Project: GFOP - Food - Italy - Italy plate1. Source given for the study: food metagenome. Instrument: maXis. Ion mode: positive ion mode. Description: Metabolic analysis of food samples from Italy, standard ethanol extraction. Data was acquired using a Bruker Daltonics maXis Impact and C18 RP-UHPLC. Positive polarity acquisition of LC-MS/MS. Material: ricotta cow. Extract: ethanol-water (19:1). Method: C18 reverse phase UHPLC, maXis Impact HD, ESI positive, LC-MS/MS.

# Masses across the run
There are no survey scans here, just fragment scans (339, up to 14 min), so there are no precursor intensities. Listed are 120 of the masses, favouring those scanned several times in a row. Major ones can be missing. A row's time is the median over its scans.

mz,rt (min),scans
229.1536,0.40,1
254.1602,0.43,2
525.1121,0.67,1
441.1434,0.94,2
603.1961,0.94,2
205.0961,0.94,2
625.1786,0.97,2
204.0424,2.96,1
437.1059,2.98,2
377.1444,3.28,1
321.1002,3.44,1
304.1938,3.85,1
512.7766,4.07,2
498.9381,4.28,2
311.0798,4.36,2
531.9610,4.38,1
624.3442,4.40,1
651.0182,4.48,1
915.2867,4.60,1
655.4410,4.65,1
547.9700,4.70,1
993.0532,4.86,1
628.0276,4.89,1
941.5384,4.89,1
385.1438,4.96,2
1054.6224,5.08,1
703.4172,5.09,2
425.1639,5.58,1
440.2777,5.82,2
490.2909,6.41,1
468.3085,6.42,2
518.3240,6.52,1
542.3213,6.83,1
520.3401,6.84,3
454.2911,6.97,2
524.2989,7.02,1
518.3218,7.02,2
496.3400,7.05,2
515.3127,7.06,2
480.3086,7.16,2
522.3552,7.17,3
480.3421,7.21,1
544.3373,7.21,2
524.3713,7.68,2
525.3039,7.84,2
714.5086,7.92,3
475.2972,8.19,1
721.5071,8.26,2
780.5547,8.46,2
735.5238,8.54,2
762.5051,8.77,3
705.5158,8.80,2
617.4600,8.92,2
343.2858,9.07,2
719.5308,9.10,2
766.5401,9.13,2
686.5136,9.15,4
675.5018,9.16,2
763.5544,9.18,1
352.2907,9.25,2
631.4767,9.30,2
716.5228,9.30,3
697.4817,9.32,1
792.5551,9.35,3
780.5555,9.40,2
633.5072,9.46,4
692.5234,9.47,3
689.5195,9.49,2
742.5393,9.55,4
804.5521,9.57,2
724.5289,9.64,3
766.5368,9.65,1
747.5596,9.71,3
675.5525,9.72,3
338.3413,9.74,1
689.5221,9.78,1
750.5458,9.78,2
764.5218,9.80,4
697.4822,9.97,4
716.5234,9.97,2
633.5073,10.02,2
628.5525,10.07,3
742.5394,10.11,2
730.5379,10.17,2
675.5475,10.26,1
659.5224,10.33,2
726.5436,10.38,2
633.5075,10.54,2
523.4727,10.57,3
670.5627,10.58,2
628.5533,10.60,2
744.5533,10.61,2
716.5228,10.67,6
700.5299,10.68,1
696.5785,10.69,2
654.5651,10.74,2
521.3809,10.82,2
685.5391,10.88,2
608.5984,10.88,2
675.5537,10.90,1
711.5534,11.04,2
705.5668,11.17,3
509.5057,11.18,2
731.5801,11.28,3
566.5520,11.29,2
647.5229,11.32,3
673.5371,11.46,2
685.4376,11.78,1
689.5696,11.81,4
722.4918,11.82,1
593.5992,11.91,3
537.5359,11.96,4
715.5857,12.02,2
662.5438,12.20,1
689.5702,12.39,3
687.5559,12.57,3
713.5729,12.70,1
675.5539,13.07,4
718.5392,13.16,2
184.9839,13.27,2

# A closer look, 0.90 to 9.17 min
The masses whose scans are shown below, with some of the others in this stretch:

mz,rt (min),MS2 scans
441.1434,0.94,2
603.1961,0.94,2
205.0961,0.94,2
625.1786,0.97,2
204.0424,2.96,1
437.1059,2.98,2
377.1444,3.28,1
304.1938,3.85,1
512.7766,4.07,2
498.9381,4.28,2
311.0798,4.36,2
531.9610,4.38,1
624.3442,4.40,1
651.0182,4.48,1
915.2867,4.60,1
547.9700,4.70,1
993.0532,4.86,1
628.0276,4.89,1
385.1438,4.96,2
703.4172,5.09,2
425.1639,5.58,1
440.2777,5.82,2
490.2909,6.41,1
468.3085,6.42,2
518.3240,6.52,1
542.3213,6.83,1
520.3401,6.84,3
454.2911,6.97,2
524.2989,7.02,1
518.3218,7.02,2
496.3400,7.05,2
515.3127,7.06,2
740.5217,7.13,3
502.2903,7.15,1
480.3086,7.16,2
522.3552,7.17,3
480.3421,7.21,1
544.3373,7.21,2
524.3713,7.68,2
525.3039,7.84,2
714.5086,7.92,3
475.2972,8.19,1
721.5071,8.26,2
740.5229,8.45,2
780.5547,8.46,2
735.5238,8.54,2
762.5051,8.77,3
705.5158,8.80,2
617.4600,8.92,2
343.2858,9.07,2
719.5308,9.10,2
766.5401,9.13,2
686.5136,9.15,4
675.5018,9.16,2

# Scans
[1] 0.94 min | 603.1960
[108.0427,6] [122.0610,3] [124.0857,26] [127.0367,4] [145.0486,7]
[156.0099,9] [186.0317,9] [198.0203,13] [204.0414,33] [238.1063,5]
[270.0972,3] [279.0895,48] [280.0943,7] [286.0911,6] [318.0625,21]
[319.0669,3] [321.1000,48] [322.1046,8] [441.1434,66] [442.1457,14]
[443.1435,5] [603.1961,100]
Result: Tentatively Cc1cc(C)nc(NS(=O)(=O)c2ccc(NC3OC(CO)C(OC4OC(CO)C(O)C(O)C4O)C(O)C3O)cc2)n1 or a related isomer (C24H34N4O12S, [M+H]+). Likely class: Benzene and substituted derivatives.
Peak formulas, by exact mass: 108.0427: C6H6NO+ | 124.0857: C6H10N3+ | 145.0486: C6H9O4+ | 156.0099: C6H6NO2S+ | 198.0203: C8H8NO3S+ | 238.1063: C12H16NO4+ | 286.0911: C12H16NO7+ | 603.1961: C24H35N4O12S+ precursor

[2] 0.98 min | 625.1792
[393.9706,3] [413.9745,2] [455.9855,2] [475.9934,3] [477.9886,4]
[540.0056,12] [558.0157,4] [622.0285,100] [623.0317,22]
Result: Comes out with scan 1, and the two masses fit one molecule, C24H34N4O12S, as [M+H]+ there and [M+Na]+ here. Going by this scan only: Ion formula C28H33O16+; adduct and structure open. Much of the strong signal is not assigned to this ion.

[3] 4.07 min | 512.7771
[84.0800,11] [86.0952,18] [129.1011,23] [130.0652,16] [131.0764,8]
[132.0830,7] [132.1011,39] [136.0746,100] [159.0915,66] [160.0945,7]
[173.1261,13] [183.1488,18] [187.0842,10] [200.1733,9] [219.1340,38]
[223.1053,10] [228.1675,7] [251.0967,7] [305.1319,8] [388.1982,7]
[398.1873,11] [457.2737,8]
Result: Small ions: 132.1011 C6H14NO2+, 86.0952 C5H12N+, 84.0800 C5H10N+.

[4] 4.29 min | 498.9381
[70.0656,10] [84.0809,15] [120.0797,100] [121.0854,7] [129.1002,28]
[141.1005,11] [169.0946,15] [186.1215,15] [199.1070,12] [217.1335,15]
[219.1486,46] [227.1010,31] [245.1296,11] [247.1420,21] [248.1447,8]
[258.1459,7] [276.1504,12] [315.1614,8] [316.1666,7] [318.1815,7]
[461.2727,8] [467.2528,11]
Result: Small ions: 120.0797 C8H10N+, 84.0809 C5H10N+.

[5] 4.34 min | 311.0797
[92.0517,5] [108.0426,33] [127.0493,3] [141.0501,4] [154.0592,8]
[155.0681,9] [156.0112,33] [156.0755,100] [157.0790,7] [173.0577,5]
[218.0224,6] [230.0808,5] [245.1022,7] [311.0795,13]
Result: [M+H]+ of C12H14N4O4S, probably Sulfadimethoxine, COc1cc(NS(=O)(=O)c2ccc(N)cc2)nc(OC)n1. Likely class: Benzene and substituted derivatives.
Structure candidates for C12H14N4O4S [M+H]+, most likely first: Sulfadimethoxine, COc1cc(NS(=O)(=O)c2ccc(N)cc2)nc(OC)n1 (0.79) | sulphamoprine, COc1cc(OC)nc(NS(=O)(=O)c2ccc(N)cc2)n1 (0.09) | Sulfadoxine, COc1ncnc(NS(=O)(=O)c2ccc(N)cc2)c1OC (0.05) | something else (0.07)
Peak formulas, by exact mass: 92.0517: C3H10NS+ | 154.0592: C6H8N3O2+ (piece *Nc1cc(OC)nc(OC)n1) | 156.0112: C6H6NO2S+ (piece *S(=O)(=O)c1ccc(N)cc1) | 156.0755: C6H10N3O2+ (piece *Nc1cc(OC)nc(OC)n1) | 218.0224: C6H8N3O4S+ (piece *S(=O)(=O)Nc1cc(OC)nc(OC)n1) | 245.1022: C12H13N4O2+ | 311.0795: C12H15N4O4S+ precursor

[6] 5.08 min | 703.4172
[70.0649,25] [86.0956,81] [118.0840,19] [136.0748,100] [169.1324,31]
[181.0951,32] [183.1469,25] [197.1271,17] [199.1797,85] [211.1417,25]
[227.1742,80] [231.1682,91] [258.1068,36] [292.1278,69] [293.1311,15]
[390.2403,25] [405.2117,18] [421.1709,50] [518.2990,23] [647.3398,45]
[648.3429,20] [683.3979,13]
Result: Small ions: 169.1324 C9H17N2O+, 136.0748 C8H10NO+, 86.0956 C5H12N+, 70.0649 C4H8N+.

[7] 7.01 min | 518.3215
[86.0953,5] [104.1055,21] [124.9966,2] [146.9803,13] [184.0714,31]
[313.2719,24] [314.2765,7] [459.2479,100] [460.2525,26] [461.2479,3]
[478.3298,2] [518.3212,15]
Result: Ion formula C24H50NNaO7P+; adduct and structure open.

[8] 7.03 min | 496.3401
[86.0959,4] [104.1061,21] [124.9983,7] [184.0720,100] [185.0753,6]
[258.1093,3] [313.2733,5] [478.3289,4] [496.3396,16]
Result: lysophosphatidylcholine; LPC 16:0; C24H50NO7P; [M+H]+. Branching and the place of the chain on the backbone are not determined.
Peak formulas, by exact mass: 86.0959: C5H12N+ | 104.1061: C5H14NO+ | 124.9983: C2H6O4P+ | 496.3396: C24H51NO7P+ precursor

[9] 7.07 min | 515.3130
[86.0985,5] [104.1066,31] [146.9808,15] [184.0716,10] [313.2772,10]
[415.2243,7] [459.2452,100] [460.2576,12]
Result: Precursor loses C4H8 to 459.2452. Small ions: 104.1066 C5H14NO+.

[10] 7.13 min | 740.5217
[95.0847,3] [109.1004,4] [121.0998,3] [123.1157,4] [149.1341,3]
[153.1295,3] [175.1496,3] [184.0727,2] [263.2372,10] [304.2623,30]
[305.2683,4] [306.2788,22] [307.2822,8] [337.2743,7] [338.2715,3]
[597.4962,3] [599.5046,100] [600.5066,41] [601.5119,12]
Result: C41H74NO8P, [M+H]+: PE 36:4 or an isomer (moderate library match). Belongs to phosphatidylethanolamine.
Peak formulas, by exact mass: 109.1004: C8H13+ | 121.0998: C9H13+ | 123.1157: C9H15+

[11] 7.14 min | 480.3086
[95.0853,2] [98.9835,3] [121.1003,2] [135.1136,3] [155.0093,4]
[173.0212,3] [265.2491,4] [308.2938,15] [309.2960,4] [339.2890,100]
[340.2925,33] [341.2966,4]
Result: LPE 18:1, C23H46NO7P, [M+H]+; lysophosphatidylethanolamine by its class-specific fragments.
Peak formulas, by exact mass: 265.2491: C18H33O+ | 308.2938: C20H38NO+

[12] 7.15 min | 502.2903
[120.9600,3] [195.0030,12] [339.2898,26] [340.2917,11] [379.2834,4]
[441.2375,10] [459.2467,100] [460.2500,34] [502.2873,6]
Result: Elutes with scan 11, and the two masses fit one molecule, C23H46NO7P, as [M+H]+ there and [M+Na]+ here. C23H46NO7P, [M+Na]+: LPE 18:1 or an isomer (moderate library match).
Peak formulas, by exact mass: 459.2467: C21H41NaO7P+ | 502.2873: C23H46NNaO7P+ precursor

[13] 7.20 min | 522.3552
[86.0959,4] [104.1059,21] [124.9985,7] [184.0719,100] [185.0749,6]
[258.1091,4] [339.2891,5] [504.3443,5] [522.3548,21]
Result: Level 3: LPC 18:1 | C26H52NO7P | [M+H]+. The chain is known only by its carbons and double bonds.
Peak formulas, by exact mass: 104.1059: C5H14NO+ | 124.9985: C2H6O4P+ | 522.3548: C26H53NO7P+ precursor

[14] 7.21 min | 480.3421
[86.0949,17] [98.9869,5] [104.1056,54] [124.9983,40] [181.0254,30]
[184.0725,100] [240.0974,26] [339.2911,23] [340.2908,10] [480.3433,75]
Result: C24H51NO6P+; most likely C24H50NO6P as [M+H]+. No structure assigned. Likely class: Glycerophospholipids.
Peak formulas, by exact mass: 86.0949: C5H12N+ | 104.1056: C5H14NO+ | 124.9983: C2H6O4P+ | 181.0254: C5H10O5P+ | 240.0974: C8H19NO5P+ | 480.3433: C24H51NO6P+ precursor

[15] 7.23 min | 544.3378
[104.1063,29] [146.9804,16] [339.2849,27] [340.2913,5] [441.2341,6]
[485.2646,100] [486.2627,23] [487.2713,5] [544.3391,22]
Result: Comes out with scan 13, and together they fit one molecule, C26H52NO7P, as [M+H]+ there and [M+Na]+ here. That would make the ion C26H52NNaO7P+.

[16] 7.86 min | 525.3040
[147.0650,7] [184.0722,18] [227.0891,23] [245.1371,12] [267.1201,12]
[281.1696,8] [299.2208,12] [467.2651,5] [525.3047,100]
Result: Ranked ion formulas (unconfirmed): C26H46NaO9+ 0.23.

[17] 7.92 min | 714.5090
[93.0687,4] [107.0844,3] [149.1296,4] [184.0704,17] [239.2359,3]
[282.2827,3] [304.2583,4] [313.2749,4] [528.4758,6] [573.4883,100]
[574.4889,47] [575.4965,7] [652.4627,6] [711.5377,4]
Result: Ion formula C39H73NO8P+; adduct and structure open.

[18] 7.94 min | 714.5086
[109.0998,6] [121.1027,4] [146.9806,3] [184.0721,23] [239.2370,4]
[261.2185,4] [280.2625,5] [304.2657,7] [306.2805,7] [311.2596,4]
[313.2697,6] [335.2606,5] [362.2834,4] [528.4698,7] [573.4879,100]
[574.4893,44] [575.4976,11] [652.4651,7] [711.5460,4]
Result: Ion formula C39H73NO8P+; adduct and structure open.

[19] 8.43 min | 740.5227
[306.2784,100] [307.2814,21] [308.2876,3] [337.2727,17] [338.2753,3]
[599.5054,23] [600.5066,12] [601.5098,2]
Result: C41H75NO8P+; most likely C41H74NO8P as [M+H]+. No structure assigned. Likely class: Glycerophospholipids.
Peak formulas, by exact mass: 306.2784: C20H36NO+ | 337.2727: C21H37O3+ | 600.5066: C35H71NO4P+

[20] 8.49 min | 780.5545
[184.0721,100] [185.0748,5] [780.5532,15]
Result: C44H79NO8P+; most likely C44H78NO8P as [M+H]+. No structure assigned. Likely class: Glycerophospholipids.

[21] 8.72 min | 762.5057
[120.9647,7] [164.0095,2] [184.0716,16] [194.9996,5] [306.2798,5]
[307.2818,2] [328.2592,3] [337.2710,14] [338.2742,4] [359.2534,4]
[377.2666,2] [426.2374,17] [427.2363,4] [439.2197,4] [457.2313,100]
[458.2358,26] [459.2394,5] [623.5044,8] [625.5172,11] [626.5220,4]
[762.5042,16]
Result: C41H74NNaO8P+; most likely C41H74NO8P as [M+Na]+. No structure assigned. Likely class: Glycerophospholipids.
Peak formulas, by exact mass: 337.2710: C21H37O3+ | 426.2374: C22H37NO5P+ | 427.2363: C24H37NaO3P+ | 762.5042: C41H74NNaO8P+ precursor

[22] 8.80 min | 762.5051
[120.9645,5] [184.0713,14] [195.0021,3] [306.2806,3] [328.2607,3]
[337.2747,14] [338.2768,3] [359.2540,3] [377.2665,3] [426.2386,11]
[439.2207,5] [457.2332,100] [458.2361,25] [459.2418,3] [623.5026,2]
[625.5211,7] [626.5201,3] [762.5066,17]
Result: Tentatively LNAPE 18:2/N-18:2, CCCCCC=CCC=CCCCCCCCC(=O)NCCOP(=O)(O)OCC(O)COC(=O)CCCCCCCC=CCC=CCCCCC or a related isomer (C41H74NO8P, [M+Na]+). Likely class: Glycerophospholipids.
Peak formulas, by exact mass: 337.2747: C24H35N+• | 426.2386: C22H37NO5P+ | 457.2332: C23H38O7P+ | 762.5066: C41H74NNaO8P+ precursor

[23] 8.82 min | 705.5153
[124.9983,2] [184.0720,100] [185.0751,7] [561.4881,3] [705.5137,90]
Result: Ranked ion formulas (unconfirmed): C37H74N2O8P+ 0.18.

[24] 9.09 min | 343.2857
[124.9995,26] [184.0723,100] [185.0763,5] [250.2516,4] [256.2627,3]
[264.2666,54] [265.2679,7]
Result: Ranked ion formulas (unconfirmed): C21H35N4+ 0.37.

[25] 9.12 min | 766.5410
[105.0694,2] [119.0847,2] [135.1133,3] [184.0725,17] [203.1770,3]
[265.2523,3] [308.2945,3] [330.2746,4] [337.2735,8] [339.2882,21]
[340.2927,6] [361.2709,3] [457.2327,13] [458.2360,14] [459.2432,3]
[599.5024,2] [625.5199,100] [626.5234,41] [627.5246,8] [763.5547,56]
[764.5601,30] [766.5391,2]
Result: Ion formula C43H77NO8P+; adduct and structure open.

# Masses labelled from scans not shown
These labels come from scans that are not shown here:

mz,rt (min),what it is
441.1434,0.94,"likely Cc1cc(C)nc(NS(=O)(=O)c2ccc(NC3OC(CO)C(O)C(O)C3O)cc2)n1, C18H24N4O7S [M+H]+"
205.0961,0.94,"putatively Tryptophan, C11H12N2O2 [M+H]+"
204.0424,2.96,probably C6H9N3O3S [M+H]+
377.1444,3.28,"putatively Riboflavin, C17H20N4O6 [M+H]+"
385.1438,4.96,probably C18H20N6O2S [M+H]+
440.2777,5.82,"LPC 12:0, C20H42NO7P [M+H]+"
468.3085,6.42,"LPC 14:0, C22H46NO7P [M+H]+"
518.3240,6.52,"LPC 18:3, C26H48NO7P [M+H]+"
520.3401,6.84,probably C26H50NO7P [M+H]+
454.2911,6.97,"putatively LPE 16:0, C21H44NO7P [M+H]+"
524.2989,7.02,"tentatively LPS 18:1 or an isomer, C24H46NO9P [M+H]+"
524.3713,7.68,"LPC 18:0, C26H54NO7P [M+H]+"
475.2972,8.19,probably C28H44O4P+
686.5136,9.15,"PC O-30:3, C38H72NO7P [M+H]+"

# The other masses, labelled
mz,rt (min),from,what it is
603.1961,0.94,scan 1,"tentatively Cc1cc(C)nc(NS(=O)(=O)c2ccc(NC3OC(CO)C(OC4OC(CO)C(O)C(O)C4O)C(O)C3O)cc2)n1 or an isomer, C24H34N4O12S [M+H]+"
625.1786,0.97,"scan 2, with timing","probably C28H33O16+ (the spectrum may be mixed), though it may just be [M+Na]+ of the molecule that gives 603.1961 (C24H34N4O12S)"
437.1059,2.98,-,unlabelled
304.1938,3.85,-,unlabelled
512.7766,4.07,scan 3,unlabelled
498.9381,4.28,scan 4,unlabelled
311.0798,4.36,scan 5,"likely Sulfadimethoxine, C12H14N4O4S [M+H]+, often an added standard"
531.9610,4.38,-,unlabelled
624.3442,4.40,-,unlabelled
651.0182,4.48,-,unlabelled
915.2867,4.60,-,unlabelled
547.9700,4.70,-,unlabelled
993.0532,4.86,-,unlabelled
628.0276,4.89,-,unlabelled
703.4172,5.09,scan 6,unlabelled
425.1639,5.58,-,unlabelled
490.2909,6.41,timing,probably [M+Na]+ of the molecule that gives 468.3085 (LPC 14:0)
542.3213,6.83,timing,probably [M+Na]+ of the molecule that gives 520.3401 (C26H50NO7P)
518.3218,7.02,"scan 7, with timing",probably [M+Na]+ of the molecule that gives 496.3400 (LPC 16:0)
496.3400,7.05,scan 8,"LPC 16:0, C24H50NO7P [M+H]+"
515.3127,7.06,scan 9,unlabelled
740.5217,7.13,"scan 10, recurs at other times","tentatively PE 36:4 or an isomer, C41H74NO8P [M+H]+ (perhaps background, or a peak's tail)"
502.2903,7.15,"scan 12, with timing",probably [M+Na]+ of the molecule that gives 480.3086 (LPE 18:1)
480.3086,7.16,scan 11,"LPE 18:1, C23H46NO7P [M+H]+"
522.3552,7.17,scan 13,"LPC 18:1, C26H52NO7P [M+H]+"
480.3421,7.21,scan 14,probably C24H50NO6P [M+H]+
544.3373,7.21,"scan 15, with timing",probably [M+Na]+ of the molecule that gives 522.3552 (LPC 18:1)
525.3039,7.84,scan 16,unlabelled
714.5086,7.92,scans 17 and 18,probably C39H73NO8P+
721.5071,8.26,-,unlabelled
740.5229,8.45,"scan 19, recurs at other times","probably C41H74NO8P [M+H]+ (perhaps background, or a peak's tail)"
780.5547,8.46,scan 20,probably C44H78NO8P [M+H]+
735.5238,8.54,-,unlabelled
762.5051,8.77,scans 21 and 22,"tentatively LNAPE 18:2/N-18:2 or an isomer, C41H74NO8P [M+Na]+"
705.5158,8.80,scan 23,unlabelled
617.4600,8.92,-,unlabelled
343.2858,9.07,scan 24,unlabelled
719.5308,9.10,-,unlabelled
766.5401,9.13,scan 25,probably C43H77NO8P+
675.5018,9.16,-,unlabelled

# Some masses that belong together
- At 6.42 min, 2 masses probably come from one molecule, LPC 14:0 (C22H46NO7P): 468.3085 [M+H]+ and 490.2909 [M+Na]+.
- At 6.84 min, 2 masses probably come from one molecule, C26H50NO7P: 520.3401 [M+H]+ and 542.3213 [M+Na]+.
- At 7.05 min, 2 masses probably come from one molecule, LPC 16:0 (C24H50NO7P): 496.3400 [M+H]+ and 518.3218 [M+Na]+.
- At 7.16 min, 2 masses probably come from one molecule, LPE 18:1 (C23H46NO7P): 480.3086 [M+H]+ and 502.2903 [M+Na]+.
- At 7.17 min, 2 masses probably come from one molecule, LPC 18:1 (C26H52NO7P): 522.3552 [M+H]+ and 544.3373 [M+Na]+.